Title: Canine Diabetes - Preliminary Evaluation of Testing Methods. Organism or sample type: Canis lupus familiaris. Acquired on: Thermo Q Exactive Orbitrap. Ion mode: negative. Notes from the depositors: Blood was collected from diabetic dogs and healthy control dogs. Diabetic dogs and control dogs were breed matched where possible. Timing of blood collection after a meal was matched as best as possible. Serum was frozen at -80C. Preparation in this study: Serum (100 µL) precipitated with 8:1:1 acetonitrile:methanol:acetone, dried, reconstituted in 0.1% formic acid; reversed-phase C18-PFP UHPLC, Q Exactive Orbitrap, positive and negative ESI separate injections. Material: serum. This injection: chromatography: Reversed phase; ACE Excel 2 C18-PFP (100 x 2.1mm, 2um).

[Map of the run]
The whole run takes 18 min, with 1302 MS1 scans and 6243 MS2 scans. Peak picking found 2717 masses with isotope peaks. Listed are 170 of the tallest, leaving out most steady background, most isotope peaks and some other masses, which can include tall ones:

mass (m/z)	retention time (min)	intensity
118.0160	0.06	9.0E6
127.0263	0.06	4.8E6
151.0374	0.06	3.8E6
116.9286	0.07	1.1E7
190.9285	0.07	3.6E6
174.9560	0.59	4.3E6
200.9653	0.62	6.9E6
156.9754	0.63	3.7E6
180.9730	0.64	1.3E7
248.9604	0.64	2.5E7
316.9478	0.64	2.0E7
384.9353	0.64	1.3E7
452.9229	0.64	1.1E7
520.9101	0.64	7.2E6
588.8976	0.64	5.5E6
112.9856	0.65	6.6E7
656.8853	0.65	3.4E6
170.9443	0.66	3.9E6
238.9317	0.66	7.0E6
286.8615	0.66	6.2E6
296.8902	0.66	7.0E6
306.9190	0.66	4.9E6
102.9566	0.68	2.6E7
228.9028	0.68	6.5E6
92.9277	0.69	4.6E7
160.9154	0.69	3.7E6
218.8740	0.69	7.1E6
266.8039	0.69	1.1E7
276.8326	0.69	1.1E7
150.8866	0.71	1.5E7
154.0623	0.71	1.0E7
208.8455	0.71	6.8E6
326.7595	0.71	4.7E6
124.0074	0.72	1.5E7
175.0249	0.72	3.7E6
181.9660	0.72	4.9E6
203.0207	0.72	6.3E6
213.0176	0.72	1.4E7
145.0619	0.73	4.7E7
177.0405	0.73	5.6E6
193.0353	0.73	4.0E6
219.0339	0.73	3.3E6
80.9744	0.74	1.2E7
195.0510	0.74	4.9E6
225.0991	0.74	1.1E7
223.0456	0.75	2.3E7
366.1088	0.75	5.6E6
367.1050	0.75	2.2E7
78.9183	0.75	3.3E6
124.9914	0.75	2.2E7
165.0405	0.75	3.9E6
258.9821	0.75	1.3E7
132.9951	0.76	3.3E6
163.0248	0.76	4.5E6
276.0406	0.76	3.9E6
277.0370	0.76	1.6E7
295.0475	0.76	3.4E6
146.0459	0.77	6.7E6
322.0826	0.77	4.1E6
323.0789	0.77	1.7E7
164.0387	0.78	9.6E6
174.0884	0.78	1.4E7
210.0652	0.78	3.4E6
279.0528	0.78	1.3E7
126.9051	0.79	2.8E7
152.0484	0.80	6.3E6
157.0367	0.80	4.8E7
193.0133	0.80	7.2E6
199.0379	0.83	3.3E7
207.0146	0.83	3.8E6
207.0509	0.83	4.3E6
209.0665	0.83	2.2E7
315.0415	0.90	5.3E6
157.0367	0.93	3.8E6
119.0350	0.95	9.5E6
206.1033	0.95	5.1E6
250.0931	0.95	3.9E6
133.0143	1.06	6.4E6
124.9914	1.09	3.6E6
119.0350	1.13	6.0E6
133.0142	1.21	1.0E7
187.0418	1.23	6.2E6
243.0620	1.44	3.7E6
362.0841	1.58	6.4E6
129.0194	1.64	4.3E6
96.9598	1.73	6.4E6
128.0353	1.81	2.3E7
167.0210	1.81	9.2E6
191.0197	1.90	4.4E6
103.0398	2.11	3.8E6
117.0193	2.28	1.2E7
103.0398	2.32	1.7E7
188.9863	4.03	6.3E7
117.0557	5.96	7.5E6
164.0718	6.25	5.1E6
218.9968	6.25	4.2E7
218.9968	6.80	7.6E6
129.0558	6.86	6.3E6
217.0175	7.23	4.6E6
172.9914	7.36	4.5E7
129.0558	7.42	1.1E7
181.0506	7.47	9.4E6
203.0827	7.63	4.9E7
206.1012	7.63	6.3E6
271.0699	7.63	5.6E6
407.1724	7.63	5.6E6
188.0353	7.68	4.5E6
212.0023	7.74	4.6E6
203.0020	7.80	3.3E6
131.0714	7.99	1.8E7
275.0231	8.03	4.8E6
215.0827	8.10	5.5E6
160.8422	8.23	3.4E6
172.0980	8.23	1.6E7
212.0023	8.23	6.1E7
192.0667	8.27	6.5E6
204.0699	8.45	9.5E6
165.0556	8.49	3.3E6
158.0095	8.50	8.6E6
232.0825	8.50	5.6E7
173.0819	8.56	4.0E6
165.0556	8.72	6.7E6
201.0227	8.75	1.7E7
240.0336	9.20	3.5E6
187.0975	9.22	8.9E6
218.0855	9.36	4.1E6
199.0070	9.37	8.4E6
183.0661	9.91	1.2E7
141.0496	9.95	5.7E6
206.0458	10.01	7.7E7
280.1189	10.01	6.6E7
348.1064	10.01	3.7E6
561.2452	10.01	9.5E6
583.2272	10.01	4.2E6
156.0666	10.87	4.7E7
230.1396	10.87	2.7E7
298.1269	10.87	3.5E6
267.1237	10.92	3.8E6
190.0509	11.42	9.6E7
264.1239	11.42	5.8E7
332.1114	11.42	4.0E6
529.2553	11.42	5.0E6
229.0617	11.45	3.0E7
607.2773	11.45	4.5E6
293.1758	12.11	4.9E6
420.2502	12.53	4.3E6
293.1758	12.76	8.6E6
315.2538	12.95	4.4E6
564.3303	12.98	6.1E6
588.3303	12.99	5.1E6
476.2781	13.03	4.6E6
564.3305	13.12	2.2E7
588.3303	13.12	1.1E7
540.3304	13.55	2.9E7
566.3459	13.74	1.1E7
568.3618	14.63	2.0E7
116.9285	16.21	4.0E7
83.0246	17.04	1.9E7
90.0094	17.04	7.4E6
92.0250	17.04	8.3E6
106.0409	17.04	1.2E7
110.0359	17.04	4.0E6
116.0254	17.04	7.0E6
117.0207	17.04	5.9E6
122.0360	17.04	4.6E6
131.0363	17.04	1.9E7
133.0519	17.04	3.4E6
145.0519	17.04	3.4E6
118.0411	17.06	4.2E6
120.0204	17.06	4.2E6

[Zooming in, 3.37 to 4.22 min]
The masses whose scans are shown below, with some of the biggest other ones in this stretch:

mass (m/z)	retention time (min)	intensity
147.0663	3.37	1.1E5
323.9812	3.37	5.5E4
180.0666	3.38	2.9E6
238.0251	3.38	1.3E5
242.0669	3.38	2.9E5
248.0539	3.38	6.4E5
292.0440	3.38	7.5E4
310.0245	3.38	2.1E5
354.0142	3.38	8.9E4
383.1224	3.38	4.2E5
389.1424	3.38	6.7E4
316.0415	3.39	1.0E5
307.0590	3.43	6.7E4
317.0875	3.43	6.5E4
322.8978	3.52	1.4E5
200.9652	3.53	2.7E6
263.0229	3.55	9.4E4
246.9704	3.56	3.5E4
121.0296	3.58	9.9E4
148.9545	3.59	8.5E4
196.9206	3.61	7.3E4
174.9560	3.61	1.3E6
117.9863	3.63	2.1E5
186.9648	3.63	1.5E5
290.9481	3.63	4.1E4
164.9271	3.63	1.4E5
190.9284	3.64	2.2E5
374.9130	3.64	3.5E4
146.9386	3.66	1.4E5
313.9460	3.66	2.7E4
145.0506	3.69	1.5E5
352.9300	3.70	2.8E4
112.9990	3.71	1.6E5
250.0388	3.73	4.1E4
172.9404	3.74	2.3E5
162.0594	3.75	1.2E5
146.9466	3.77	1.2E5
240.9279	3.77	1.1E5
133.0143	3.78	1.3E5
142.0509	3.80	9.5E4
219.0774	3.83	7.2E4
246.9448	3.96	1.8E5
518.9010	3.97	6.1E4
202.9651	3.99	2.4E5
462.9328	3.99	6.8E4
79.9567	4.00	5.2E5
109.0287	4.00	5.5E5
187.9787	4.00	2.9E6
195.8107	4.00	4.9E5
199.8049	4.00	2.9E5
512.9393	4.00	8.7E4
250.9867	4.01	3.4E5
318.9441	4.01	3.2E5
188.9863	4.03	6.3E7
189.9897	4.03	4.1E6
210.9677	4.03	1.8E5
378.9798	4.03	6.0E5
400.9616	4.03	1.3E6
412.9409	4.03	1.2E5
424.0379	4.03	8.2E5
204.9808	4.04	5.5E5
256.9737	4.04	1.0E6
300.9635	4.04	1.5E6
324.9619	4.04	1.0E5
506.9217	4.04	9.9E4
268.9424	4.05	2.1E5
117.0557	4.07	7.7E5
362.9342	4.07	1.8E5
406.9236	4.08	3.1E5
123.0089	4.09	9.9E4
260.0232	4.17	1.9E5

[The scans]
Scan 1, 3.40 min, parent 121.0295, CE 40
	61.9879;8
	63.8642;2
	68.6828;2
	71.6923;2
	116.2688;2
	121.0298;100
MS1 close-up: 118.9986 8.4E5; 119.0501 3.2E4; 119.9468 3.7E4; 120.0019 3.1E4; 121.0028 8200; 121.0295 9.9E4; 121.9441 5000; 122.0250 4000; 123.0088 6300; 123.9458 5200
Ion formula C7H5O2-; adduct and structure open. This scan alone may not settle the call.

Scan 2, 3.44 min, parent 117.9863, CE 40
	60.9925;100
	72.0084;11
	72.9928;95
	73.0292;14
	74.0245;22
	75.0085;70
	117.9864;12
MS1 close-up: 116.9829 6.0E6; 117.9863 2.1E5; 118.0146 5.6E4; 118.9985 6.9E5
C3HO5-; most likely C3H2O5 as [M-H]-. No structure assigned. What was isolated is the M+1 isotope of that ion.

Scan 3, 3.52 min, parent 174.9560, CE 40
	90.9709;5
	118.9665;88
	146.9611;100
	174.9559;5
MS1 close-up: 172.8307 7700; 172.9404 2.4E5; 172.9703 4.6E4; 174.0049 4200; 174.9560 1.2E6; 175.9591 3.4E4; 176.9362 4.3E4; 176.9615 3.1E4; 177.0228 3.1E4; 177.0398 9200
Likely calcium adduct ion: CaC3H3O6-.

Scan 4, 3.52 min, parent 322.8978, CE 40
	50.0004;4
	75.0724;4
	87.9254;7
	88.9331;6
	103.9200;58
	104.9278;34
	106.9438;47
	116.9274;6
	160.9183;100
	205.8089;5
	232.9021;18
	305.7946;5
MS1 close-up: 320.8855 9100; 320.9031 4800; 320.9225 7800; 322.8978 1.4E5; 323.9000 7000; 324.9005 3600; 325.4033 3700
Reads as inorganic or metal-containing ion.

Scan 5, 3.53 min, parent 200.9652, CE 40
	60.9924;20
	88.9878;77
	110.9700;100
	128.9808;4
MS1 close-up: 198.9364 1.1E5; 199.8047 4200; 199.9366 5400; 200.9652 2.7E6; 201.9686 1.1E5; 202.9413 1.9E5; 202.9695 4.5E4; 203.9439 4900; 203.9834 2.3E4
Reads as inorganic or metal-containing ion.

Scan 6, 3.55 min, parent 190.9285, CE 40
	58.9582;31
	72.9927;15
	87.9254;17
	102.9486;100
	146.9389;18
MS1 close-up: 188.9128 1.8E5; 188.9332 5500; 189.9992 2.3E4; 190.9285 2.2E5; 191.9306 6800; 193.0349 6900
Reads as inorganic or metal-containing ion.

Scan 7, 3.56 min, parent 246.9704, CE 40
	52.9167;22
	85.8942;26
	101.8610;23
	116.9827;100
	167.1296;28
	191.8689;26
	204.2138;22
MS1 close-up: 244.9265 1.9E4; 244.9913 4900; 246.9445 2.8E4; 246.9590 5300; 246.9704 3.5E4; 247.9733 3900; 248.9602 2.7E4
Reads as inorganic or metal-containing ion.

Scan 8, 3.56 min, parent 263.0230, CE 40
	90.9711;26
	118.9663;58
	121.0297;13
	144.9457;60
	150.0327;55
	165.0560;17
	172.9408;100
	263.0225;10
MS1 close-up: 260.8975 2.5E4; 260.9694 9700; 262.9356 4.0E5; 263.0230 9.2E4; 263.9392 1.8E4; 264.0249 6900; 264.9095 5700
Reads as inorganic or metal-containing ion. The spectrum may be mixed.

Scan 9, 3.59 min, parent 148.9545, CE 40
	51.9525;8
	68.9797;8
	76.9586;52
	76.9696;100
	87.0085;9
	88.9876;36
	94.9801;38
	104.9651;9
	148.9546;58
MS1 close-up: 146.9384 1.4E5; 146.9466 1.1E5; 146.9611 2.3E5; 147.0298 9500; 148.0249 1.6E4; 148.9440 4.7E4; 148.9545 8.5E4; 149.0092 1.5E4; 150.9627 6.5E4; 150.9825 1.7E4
Reads as inorganic or metal-containing ion.

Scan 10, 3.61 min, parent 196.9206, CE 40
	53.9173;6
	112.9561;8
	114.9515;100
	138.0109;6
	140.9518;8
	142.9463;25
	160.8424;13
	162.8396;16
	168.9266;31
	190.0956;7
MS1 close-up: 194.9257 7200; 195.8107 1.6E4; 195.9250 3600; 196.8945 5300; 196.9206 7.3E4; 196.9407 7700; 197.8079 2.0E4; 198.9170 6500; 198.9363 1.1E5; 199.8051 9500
Reads as inorganic or metal-containing ion.

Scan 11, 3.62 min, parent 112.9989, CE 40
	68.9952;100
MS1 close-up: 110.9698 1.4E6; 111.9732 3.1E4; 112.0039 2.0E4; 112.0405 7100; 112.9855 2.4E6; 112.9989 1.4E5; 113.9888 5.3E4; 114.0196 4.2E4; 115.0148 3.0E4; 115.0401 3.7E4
Best ion formula, uncertain: C3HN2O3-. This scan alone may not settle the call. Much of the strong signal is not assigned to this ion. The spectrum may be mixed.

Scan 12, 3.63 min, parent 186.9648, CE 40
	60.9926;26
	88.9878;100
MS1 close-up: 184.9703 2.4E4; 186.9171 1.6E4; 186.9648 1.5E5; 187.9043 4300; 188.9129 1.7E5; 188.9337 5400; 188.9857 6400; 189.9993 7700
Reads as inorganic or metal-containing ion. This scan alone may not settle the call.

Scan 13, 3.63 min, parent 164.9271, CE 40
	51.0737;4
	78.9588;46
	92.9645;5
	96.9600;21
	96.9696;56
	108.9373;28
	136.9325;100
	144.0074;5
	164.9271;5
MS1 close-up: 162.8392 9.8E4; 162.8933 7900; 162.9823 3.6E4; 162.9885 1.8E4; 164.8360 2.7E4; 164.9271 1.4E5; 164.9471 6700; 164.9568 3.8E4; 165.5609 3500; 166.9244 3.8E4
Reads as inorganic or metal-containing ion.

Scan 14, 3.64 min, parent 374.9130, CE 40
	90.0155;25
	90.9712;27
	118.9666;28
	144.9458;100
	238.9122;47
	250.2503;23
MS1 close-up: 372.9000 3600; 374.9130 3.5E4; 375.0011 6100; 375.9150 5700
Reads as inorganic or metal-containing ion.

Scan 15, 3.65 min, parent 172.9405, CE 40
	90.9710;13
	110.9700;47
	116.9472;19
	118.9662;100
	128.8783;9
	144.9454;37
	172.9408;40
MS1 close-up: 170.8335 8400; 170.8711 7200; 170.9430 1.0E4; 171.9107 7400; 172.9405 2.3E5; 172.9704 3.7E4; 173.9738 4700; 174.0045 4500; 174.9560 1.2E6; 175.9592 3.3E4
Reads as inorganic or metal-containing ion.

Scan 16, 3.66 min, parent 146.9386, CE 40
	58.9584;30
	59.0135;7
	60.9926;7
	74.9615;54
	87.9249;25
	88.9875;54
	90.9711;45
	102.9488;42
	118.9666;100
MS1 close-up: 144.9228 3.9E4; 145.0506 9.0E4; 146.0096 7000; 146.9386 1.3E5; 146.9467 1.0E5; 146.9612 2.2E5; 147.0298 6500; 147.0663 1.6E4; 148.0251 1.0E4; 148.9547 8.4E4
Reads as inorganic or metal-containing ion. The spectrum may be mixed.

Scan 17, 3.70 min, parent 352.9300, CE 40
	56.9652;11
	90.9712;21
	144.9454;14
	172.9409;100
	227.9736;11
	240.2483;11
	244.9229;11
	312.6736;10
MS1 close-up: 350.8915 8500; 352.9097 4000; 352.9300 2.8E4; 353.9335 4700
Reads as inorganic or metal-containing ion.

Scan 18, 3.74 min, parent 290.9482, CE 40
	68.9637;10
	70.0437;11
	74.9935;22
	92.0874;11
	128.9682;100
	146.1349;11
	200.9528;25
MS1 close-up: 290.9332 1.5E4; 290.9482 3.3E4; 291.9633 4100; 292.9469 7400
Reads as inorganic or metal-containing ion. This scan alone may not settle the call.

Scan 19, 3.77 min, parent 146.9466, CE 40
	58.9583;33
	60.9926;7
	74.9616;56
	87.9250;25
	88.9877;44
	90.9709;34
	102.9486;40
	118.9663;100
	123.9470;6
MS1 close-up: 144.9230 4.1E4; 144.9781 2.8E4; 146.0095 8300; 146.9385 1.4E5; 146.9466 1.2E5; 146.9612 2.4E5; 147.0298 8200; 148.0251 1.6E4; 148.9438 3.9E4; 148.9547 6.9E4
Reads as inorganic or metal-containing ion. The spectrum may be mixed.

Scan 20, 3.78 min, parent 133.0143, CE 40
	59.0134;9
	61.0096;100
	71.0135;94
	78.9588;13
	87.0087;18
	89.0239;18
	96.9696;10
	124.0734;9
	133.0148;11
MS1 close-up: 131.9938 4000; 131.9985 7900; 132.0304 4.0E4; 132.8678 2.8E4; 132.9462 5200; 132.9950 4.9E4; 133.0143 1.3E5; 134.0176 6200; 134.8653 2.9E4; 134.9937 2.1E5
Ion formula C4H5O5-; adduct and structure open.
Annotated peaks: m/z 133.0148 precursor; m/z 89.0239 C3H5O3- (loss of CO2); m/z 87.0087 C3H3O3- (loss of CH2O2); m/z 71.0135 C3H3O2- (loss of CH2O3); m/z 59.0134 C2H3O2- (loss of C2H2O3)

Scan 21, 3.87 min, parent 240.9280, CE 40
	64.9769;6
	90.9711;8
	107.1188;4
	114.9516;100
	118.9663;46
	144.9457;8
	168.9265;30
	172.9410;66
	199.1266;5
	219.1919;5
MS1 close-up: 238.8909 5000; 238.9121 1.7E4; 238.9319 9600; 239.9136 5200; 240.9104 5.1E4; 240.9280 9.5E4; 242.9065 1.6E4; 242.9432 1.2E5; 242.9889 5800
Reads as inorganic or metal-containing ion.

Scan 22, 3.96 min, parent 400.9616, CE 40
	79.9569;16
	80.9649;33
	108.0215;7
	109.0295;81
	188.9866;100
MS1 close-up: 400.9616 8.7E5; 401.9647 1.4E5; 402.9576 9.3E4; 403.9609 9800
Reads as inorganic or metal-containing ion.

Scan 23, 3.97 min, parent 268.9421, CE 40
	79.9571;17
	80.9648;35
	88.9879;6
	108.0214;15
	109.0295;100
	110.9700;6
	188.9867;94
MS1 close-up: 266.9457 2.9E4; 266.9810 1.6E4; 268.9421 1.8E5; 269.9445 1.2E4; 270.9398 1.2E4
Best ion formula, uncertain: C6H5O8S2-.
Annotated peaks: m/z 188.9867 C6H5O5S- (loss of SO3); m/z 109.0295 C6H5O2- (loss of O6S2); m/z 108.0214 C6H4O2-•; m/z 88.9879 C2HO4- (loss of C4H4O4S2); m/z 80.9648 HO3S- (loss of C6H4O5S)

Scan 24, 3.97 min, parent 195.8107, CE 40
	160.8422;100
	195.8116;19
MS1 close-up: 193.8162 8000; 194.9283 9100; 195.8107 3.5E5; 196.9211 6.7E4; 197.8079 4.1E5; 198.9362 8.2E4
Reads as inorganic or metal-containing ion.

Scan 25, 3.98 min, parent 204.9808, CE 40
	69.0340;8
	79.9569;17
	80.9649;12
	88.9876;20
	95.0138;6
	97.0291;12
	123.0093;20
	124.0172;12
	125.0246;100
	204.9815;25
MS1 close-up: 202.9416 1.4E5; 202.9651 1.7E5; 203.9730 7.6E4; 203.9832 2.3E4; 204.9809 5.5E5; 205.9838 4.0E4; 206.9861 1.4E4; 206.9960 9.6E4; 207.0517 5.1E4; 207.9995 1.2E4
Best ion formula, uncertain: C6H5O6S-.
Annotated peaks: m/z 204.9815 precursor; m/z 125.0246 C6H5O3- (loss of SO3); m/z 124.0172 C6H4O3-•; m/z 97.0291 C5H5O2- (loss of CO4S); m/z 95.0138 C5H3O2- (loss of CH2O4S); m/z 88.9876 C2HO4- (loss of C4H4O2S); m/z 80.9649 HO3S- (loss of C6H4O3); m/z 69.0340 C4H5O- (loss of C2O5S)

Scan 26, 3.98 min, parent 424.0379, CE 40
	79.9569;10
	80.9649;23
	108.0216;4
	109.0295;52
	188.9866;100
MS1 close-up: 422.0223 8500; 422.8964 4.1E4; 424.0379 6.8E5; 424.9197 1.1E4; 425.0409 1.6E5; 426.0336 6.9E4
Reads as inorganic or metal-containing ion.

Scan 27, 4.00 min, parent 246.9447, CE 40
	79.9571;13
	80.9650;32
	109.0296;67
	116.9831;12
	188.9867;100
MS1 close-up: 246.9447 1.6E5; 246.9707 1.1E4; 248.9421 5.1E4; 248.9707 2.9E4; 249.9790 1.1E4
Reads as inorganic or metal-containing ion.

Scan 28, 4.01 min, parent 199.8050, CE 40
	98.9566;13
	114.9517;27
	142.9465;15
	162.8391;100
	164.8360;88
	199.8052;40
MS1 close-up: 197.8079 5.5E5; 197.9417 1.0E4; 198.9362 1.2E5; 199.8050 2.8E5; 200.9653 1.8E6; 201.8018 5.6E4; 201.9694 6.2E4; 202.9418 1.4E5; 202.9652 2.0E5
Reads as inorganic or metal-containing ion.

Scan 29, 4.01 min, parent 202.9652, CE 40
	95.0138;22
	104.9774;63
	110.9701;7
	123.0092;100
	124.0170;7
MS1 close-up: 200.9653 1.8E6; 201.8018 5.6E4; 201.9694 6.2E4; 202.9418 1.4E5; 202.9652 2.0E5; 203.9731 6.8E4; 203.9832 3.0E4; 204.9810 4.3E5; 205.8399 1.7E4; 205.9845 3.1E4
Best ion formula, uncertain: C6H3O6S-.
Annotated peaks: m/z 95.0138 C5H3O2- (loss of CO4S)

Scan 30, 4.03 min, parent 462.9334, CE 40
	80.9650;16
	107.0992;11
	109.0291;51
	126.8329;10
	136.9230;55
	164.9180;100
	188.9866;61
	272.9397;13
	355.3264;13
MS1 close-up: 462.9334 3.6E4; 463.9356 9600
Reads as inorganic or metal-containing ion.

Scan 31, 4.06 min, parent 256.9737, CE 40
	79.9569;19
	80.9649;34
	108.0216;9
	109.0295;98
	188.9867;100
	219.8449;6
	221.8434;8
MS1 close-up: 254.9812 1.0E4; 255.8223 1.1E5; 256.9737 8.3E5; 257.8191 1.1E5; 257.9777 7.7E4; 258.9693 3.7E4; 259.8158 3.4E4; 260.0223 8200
Reads as inorganic or metal-containing ion.

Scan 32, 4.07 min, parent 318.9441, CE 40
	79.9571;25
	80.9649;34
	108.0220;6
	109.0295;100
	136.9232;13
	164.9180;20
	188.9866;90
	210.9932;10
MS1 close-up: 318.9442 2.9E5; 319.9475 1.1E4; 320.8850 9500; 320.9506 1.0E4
Reads as inorganic or metal-containing ion.

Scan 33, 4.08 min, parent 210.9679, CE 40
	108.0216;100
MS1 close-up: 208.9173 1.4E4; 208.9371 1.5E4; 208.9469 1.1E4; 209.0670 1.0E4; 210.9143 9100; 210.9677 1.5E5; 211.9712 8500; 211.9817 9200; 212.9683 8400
C6H4NaO5S-; most likely C6H6O5S as [M+Na-2H]-. No structure assigned. This ion alone may not settle the call.
Annotated peaks: m/z 108.0216 C6H4O2-•

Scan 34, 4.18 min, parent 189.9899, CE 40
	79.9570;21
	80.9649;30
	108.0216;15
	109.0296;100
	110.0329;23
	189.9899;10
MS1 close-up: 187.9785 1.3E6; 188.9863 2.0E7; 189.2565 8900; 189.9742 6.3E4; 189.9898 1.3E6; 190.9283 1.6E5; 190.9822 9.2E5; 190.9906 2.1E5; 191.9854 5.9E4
Best ion formula, uncertain: C6H5O5S-. What was isolated is the M+1 isotope of that ion.

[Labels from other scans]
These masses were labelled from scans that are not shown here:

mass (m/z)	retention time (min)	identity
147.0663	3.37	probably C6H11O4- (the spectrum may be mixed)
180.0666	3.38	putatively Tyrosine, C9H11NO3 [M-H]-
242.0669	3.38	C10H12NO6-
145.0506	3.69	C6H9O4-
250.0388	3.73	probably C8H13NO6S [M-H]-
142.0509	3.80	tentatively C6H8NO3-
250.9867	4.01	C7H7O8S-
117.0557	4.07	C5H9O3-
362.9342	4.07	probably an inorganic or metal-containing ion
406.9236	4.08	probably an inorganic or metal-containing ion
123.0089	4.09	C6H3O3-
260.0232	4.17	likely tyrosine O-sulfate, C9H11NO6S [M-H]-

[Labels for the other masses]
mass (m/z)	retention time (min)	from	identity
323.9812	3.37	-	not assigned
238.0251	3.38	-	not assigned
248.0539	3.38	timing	probably [M-H+HCOONa]- of the molecule that gives 180.0666 (putatively Tyrosine)
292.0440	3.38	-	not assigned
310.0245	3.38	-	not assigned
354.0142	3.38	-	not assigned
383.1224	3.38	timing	probably [2M+Na-2H]- of the molecule that gives 180.0666 (putatively Tyrosine)
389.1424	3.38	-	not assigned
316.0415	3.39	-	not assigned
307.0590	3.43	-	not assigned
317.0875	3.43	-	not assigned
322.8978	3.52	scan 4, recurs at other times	probably an inorganic or metal-containing ion (perhaps background, or a peak's tail)
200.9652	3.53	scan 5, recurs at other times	probably an inorganic or metal-containing ion (perhaps background, or a peak's tail)
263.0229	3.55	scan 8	probably an inorganic or metal-containing ion
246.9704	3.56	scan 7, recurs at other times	probably an inorganic or metal-containing ion (perhaps background, or a peak's tail)
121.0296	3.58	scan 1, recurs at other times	probably C7H5O2- (perhaps background, or a peak's tail)
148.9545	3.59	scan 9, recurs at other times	probably an inorganic or metal-containing ion (perhaps background, or a peak's tail)
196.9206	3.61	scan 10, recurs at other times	probably an inorganic or metal-containing ion (perhaps background, or a peak's tail)
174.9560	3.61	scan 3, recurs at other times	probably a calcium adduct ion (perhaps background, or a peak's tail)
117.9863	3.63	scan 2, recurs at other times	perhaps an isotope peak of C3HO5- (perhaps background, or a peak's tail)
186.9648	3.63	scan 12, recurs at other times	probably an inorganic or metal-containing ion (perhaps background, or a peak's tail)
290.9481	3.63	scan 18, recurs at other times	probably an inorganic or metal-containing ion (perhaps background, or a peak's tail)
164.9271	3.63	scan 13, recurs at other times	probably an inorganic or metal-containing ion (perhaps background, or a peak's tail)
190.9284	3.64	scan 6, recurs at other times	probably an inorganic or metal-containing ion (perhaps background, or a peak's tail)
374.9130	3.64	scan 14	probably an inorganic or metal-containing ion
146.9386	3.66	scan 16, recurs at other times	probably an inorganic or metal-containing ion (perhaps background, or a peak's tail)
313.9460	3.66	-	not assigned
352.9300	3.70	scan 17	probably an inorganic or metal-containing ion
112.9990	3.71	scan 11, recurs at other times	tentatively C3HN2O3- (the spectrum may be mixed) (perhaps background, or a peak's tail)
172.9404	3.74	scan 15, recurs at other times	probably an inorganic or metal-containing ion (perhaps background, or a peak's tail)
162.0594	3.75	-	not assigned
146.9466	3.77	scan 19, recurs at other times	probably an inorganic or metal-containing ion (perhaps background, or a peak's tail)
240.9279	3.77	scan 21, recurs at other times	probably an inorganic or metal-containing ion (perhaps background, or a peak's tail)
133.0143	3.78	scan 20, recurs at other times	C4H5O5- (perhaps background, or a peak's tail)
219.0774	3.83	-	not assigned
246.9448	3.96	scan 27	probably an inorganic or metal-containing ion
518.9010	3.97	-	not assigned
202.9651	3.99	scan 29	tentatively C6H3O6S-
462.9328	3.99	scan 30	probably an inorganic or metal-containing ion
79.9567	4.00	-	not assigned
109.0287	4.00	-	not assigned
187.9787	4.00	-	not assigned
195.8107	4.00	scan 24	probably an inorganic or metal-containing ion
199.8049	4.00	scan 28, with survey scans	probably an isotope peak of 197.8079
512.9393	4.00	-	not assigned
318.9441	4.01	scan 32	probably an inorganic or metal-containing ion
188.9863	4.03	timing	probably [M-H]- of the molecule that gives 210.9677 (C6H6O5S)
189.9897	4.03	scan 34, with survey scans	probably an isotope peak of 188.9863
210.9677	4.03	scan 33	probably C6H6O5S [M+Na-2H]-
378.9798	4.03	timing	probably [2M-H]- of the molecule that gives 210.9677 (C6H6O5S)
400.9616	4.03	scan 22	probably an inorganic or metal-containing ion
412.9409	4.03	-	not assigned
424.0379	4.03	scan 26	probably an inorganic or metal-containing ion
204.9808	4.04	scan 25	tentatively C6H5O6S-
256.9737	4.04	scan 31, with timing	probably [M-H+HCOONa]- of the molecule that gives 210.9677 (C6H6O5S)
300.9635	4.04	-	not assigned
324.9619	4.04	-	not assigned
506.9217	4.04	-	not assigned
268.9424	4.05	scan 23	tentatively C6H5O8S2-

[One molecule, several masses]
- At 3.38 min, 3 masses probably come from one molecule, putatively Tyrosine (C9H11NO3): 180.0666 [M-H]-, 248.0539 [M-H+HCOONa]- and 383.1224 [2M+Na-2H]-.
- At 4.03 min, 4 masses probably come from one molecule, C6H6O5S: 210.9677 [M+Na-2H]-, 188.9863 [M-H]-, 256.9737 [M-H+HCOONa]- and 378.9798 [2M-H]-.